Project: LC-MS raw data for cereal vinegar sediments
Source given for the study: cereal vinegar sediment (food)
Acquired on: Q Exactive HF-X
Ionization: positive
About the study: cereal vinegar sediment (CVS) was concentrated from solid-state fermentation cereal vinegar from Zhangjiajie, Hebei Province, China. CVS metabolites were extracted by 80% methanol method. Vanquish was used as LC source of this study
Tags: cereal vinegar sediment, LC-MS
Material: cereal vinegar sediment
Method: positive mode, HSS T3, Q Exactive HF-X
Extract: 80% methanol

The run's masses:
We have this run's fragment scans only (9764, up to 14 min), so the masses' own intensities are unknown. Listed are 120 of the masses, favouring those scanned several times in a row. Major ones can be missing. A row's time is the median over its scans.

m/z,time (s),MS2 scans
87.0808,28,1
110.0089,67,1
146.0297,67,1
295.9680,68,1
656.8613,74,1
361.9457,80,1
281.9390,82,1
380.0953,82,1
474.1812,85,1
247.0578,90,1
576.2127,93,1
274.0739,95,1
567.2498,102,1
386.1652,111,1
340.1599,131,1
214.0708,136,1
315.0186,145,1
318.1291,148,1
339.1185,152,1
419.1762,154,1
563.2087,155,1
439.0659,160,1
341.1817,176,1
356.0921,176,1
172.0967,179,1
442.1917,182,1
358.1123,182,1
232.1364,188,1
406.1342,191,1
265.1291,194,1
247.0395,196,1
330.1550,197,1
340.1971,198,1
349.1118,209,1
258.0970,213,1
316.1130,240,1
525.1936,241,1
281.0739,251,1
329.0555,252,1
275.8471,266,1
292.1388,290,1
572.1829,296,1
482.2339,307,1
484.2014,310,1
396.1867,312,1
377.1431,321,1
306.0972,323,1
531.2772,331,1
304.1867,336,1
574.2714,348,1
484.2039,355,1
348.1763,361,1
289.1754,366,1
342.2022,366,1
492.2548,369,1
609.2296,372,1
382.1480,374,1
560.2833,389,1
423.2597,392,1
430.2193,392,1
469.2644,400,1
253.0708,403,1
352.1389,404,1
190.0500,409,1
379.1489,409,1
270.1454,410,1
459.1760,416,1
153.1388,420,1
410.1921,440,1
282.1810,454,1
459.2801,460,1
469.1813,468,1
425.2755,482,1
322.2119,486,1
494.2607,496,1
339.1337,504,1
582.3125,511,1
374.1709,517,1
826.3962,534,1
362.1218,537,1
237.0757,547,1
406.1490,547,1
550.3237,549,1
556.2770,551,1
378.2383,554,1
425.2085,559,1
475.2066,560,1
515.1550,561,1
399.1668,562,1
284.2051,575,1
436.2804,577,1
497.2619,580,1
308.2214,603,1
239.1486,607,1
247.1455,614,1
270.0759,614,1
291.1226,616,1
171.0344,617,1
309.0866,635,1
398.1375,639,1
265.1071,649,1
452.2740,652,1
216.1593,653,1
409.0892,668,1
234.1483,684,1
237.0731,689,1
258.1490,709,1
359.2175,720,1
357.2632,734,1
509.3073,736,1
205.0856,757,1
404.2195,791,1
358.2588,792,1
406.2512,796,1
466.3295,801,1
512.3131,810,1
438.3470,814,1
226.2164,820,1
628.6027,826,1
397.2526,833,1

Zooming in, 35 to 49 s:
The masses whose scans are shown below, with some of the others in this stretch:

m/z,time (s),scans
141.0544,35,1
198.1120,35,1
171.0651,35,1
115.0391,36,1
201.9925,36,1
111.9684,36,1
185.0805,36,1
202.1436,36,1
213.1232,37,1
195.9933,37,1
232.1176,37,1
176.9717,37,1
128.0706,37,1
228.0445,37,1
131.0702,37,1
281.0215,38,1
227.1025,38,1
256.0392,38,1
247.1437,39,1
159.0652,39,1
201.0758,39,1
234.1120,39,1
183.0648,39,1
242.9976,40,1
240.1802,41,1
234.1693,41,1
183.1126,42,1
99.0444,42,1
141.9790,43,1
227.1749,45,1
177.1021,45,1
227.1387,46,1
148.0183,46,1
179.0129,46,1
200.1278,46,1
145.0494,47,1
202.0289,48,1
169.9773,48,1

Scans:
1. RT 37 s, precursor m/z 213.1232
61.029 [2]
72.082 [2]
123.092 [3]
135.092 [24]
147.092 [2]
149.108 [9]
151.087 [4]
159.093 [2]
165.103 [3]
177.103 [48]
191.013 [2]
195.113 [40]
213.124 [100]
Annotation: C10H17N2O3+; most likely C10H16N2O3 as [M+H]+. No structure assigned. Likely class: Diazines.
Assigned peaks: 72.082 C4H10N+; 123.092 C7H11N2+; 135.092 C8H11N2+; 149.108 C9H13N2+; 151.087 C8H11N2O+; 165.103 C9H13N2O+; 177.103 C10H13N2O+; 195.113 C10H15N2O2+; 213.124 precursor
Possible structures for C10H16N2O3 [M+H]+ (probability): Cc1cnc(C)c(CC(O)C(O)CO)n1 (in silico): 0.08; 4-(5,6-dimethylpyrazin-2-yl)butane-1,2,3-triol, Cc1ncc(CC(O)C(O)CO)nc1C: 0.07; Cc1cnc(CC(O)C(O)CO)c(C)n1 (in silico): 0.04; something else: 0.81

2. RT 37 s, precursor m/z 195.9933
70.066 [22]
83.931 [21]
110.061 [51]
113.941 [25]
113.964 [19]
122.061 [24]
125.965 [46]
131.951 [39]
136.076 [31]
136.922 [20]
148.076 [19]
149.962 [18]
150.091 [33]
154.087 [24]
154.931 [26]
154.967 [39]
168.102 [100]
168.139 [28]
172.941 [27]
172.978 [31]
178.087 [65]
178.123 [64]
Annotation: Formula: undetermined. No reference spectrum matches.

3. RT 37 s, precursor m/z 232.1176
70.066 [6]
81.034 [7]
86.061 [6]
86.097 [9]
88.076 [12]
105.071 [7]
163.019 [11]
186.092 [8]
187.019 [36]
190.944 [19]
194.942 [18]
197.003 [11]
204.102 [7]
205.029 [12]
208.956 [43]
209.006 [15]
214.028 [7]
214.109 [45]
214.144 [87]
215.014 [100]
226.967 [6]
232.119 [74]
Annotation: Ion formula probably C10H18NO5+. This spectrum alone may not be enough to confirm it. Some main peaks are unassigned, so the spectrum may be mixed.

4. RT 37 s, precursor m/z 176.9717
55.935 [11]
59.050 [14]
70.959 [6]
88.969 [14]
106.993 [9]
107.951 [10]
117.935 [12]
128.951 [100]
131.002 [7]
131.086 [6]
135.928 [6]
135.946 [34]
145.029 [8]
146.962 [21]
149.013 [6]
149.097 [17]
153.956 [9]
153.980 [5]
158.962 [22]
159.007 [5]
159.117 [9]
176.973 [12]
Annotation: Ion formula probably C3H7Cl2O4+.
Assigned peaks: 128.951 C2H3Cl2O2+; 146.962 C2H5Cl2O3+; 158.962 C3H5Cl2O3+; 176.973 precursor

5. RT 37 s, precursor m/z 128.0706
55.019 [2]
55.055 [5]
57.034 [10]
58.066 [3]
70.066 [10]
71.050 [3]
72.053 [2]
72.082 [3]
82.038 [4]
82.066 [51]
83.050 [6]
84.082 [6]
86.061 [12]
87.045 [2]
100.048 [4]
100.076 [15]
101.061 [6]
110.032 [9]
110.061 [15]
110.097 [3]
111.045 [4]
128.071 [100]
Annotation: Composition C6H10NO2+; not identified further.
Assigned peaks: 55.055 C4H7+; 57.034 C3H5O+; 58.066 C3H8N+; 70.066 C4H8N+; 71.050 C4H7O+; 72.082 C4H10N+; 82.066 C5H8N+; 83.050 C5H7O+; 84.082 C5H10N+; 86.061 C4H8NO+; 100.076 C5H10NO+; 101.061 C5H9O2+; 110.061 C6H8NO+; 111.045 C6H7O2+; 128.071 precursor

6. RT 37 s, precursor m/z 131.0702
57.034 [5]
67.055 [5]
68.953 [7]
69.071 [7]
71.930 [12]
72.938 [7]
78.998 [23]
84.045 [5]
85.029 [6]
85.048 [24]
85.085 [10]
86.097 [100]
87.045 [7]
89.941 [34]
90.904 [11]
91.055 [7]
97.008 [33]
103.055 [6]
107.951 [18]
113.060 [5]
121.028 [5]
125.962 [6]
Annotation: Low-mass fragments fit 113.060 C6H9O2+, 87.045 C4H7O2+, 85.029 C4H5O2+, 84.045 C4H6NO+, 69.071 C5H9+, 67.055 C5H7+. Formula: undetermined. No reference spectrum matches.

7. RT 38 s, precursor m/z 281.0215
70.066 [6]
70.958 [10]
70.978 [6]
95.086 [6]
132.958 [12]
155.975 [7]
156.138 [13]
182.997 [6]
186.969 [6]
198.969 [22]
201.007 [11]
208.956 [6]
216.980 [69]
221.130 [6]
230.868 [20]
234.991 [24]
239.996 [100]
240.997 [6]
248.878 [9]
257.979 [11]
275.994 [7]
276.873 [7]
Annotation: Reads as iron adduct ion (FeC10H13N2O4+).

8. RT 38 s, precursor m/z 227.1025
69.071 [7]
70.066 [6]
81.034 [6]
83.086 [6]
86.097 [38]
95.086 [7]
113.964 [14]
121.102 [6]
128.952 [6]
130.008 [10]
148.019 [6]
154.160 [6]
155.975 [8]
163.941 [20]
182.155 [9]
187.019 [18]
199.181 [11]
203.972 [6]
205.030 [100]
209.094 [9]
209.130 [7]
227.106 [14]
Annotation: Ion formula probably C10H15N2O4+. This spectrum alone may not be enough to confirm it. Some main peaks are unassigned, so the spectrum may be mixed.

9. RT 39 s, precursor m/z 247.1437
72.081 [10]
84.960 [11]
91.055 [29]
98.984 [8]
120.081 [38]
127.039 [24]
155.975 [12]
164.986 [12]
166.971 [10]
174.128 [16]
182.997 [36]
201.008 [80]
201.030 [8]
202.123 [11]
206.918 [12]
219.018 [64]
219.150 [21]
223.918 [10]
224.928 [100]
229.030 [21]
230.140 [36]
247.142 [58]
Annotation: Precursor loses CO to 219.150, CH3NO to 202.123. Low-mass fragments fit 174.128 C12H16N+, 120.081 C8H10N+, 91.055 C7H7+, 72.081 C4H10N+. Formula: undetermined. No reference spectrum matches.

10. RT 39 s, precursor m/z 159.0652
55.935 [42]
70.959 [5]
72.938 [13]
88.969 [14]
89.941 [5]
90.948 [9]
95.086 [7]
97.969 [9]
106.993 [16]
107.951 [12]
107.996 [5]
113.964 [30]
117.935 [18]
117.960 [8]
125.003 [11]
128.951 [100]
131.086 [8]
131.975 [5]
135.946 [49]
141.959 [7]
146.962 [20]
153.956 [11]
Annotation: Ion formula probably C7H11O4+. Another ion of the same compound would help confirm this. Some main peaks are unassigned, so the spectrum may be mixed.

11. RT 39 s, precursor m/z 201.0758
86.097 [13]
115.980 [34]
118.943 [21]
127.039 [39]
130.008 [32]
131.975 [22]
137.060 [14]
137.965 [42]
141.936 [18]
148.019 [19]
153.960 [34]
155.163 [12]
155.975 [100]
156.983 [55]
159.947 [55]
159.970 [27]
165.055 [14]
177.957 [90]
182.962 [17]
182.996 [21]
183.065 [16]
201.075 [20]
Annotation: Precursor loses H2O to 183.065, 2 H2O to 165.055, CH2O2 + H2O to 137.060. Low-mass fragments fit 127.039 C6H7O3+. Formula: undetermined. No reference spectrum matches.

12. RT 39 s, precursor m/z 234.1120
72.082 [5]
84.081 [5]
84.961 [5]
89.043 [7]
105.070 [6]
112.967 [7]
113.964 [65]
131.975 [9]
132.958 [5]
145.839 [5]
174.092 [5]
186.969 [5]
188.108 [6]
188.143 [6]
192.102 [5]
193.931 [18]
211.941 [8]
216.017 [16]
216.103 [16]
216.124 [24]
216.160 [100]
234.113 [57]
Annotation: Precursor loses H2O to 216.103. Low-mass fragments fit 105.070 C8H9+, 84.081 C5H10N+. Formula: undetermined. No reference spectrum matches.

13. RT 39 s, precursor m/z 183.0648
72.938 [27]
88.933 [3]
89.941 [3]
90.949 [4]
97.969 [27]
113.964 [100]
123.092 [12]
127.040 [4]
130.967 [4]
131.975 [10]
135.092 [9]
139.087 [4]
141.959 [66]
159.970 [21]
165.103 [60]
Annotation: Ion formula probably C9H11O4+. Some main peaks are unassigned, so the spectrum may be mixed.

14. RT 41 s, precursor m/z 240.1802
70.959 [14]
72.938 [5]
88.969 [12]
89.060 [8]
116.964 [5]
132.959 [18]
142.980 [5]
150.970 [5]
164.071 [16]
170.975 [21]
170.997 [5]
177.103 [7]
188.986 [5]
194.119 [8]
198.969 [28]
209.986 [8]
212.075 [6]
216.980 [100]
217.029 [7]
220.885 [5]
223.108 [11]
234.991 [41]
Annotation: Ion formula probably C10H26NO5+. This spectrum alone may not be enough to confirm it. Some main peaks are unassigned, so the spectrum may be mixed.

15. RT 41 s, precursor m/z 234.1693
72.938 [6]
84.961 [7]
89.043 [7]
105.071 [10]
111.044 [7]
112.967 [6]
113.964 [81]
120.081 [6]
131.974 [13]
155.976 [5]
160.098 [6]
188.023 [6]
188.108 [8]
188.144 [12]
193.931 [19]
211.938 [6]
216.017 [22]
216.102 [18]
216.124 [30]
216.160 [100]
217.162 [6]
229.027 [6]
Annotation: C11H24NO4+; most likely C11H23NO4 as [M+H]+. No structure assigned.

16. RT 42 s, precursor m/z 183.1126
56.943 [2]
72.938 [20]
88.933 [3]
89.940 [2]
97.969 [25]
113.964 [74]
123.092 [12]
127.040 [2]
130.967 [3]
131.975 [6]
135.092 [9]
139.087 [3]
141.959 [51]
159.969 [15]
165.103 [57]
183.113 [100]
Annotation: Ion formula probably C9H15N2O2+. Some main peaks are unassigned, so the spectrum may be mixed.

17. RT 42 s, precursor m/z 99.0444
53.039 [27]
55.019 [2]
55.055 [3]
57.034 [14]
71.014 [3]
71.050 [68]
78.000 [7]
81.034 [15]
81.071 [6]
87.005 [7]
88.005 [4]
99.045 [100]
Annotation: Composition C5H7O2+; not identified further.
Assigned peaks: 53.039 C4H5+; 57.034 C3H5O+; 71.014 C3H3O2+; 71.050 C4H7O+; 81.034 C5H5O+; 99.045 precursor

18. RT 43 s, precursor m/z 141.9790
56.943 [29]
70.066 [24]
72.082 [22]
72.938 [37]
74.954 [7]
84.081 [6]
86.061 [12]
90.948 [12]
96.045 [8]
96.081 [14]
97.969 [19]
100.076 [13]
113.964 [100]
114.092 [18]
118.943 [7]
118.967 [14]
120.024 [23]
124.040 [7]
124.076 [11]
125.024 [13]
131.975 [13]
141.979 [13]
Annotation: Formula: undetermined. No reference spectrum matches.

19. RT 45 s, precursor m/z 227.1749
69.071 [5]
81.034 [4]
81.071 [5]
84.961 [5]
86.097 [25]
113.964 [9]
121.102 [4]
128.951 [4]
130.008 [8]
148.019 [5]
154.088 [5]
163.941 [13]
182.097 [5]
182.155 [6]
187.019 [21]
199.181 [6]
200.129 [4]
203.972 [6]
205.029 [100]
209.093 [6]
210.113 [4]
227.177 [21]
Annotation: Ion formula probably C12H23N2O2+. This spectrum alone may not be enough to confirm it. Some main peaks are unassigned, so the spectrum may be mixed.

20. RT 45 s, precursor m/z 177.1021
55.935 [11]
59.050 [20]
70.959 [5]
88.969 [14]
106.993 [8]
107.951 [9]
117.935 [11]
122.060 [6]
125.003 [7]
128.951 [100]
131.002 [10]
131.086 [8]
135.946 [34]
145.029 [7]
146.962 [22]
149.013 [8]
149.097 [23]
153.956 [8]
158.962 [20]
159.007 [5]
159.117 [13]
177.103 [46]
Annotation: Ion formula probably C10H13N2O+. Possibly formed in the source.

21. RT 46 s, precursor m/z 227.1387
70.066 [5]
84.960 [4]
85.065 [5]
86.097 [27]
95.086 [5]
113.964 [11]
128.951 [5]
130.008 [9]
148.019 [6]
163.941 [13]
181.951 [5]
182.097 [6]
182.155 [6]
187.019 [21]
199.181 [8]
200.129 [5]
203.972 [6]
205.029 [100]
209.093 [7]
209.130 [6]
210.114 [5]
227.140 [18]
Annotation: Ion formula probably C11H19N2O3+. This spectrum alone may not be enough to confirm it. Some main peaks are unassigned, so the spectrum may be mixed.

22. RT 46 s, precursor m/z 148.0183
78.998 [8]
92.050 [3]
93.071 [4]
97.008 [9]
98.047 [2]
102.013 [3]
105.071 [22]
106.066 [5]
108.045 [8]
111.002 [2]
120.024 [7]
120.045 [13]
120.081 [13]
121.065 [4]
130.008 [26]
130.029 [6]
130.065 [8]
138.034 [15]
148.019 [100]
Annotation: Precursor loses H2O to 130.008, CO to 120.024, CH2O2 to 102.013. Formula: undetermined. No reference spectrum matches.

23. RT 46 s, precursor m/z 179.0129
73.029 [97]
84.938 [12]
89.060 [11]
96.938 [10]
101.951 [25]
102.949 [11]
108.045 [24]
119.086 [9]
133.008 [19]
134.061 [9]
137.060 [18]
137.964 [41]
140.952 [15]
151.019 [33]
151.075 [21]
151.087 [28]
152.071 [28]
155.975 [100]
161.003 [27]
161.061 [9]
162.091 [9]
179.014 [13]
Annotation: Precursor loses H2O to 161.003, CO to 151.019, CH2O2 to 133.008. Low-mass fragments fit 73.029 C3H5O2+. Formula: undetermined. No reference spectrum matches.

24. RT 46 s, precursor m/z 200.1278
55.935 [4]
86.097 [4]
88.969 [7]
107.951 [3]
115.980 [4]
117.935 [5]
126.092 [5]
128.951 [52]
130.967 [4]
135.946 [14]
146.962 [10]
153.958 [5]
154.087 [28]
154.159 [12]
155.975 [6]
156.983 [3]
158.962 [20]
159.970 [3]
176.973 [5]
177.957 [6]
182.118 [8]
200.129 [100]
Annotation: Composition C10H18NO3+; not identified further.

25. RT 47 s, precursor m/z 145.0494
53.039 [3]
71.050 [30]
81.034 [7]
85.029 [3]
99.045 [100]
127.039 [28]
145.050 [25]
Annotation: Composition C6H9O4+; not identified further.
Assigned peaks: 71.050 C4H7O+; 81.034 C5H5O+; 99.045 C5H7O2+; 127.039 C6H7O3+; 145.050 precursor

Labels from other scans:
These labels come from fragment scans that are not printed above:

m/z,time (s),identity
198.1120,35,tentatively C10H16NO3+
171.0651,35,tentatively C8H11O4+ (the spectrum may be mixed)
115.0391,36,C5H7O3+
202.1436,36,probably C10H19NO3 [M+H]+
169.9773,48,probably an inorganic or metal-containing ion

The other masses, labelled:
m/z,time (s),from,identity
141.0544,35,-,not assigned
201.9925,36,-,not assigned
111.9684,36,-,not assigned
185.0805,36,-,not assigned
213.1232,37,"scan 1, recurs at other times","probably C10H16N2O3 [M+H]+ (perhaps background, or a peak's tail)"
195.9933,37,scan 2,not assigned
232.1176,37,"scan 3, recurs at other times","tentatively C10H18NO5+ (the spectrum may be mixed) (perhaps background, or a peak's tail)"
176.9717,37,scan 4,tentatively C3H7Cl2O4+
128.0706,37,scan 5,C6H10NO2+
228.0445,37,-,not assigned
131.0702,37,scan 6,not assigned
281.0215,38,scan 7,probably an iron adduct ion
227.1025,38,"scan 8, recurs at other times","tentatively C10H15N2O4+ (the spectrum may be mixed) (perhaps background, or a peak's tail)"
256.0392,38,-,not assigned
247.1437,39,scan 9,not assigned
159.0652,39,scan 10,tentatively C7H11O4+ (the spectrum may be mixed)
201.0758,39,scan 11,not assigned
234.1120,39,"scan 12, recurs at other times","not assigned (perhaps background, or a peak's tail)"
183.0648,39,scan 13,tentatively C9H11O4+ (the spectrum may be mixed)
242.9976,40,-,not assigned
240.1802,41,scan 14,tentatively C10H26NO5+ (the spectrum may be mixed)
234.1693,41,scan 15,probably C11H23NO4 [M+H]+
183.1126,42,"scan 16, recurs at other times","tentatively C9H15N2O2+ (the spectrum may be mixed) (perhaps background, or a peak's tail)"
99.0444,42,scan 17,C5H7O2+
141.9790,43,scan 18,not assigned
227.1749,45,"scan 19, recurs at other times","tentatively C12H23N2O2+ (the spectrum may be mixed) (perhaps background, or a peak's tail)"
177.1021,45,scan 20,tentatively C10H13N2O+
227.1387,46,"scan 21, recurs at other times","tentatively C11H19N2O3+ (the spectrum may be mixed) (perhaps background, or a peak's tail)"
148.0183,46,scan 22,not assigned
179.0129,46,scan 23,not assigned
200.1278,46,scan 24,probably C10H18NO3+
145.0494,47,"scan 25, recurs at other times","C6H9O4+ (perhaps background, or a peak's tail)"
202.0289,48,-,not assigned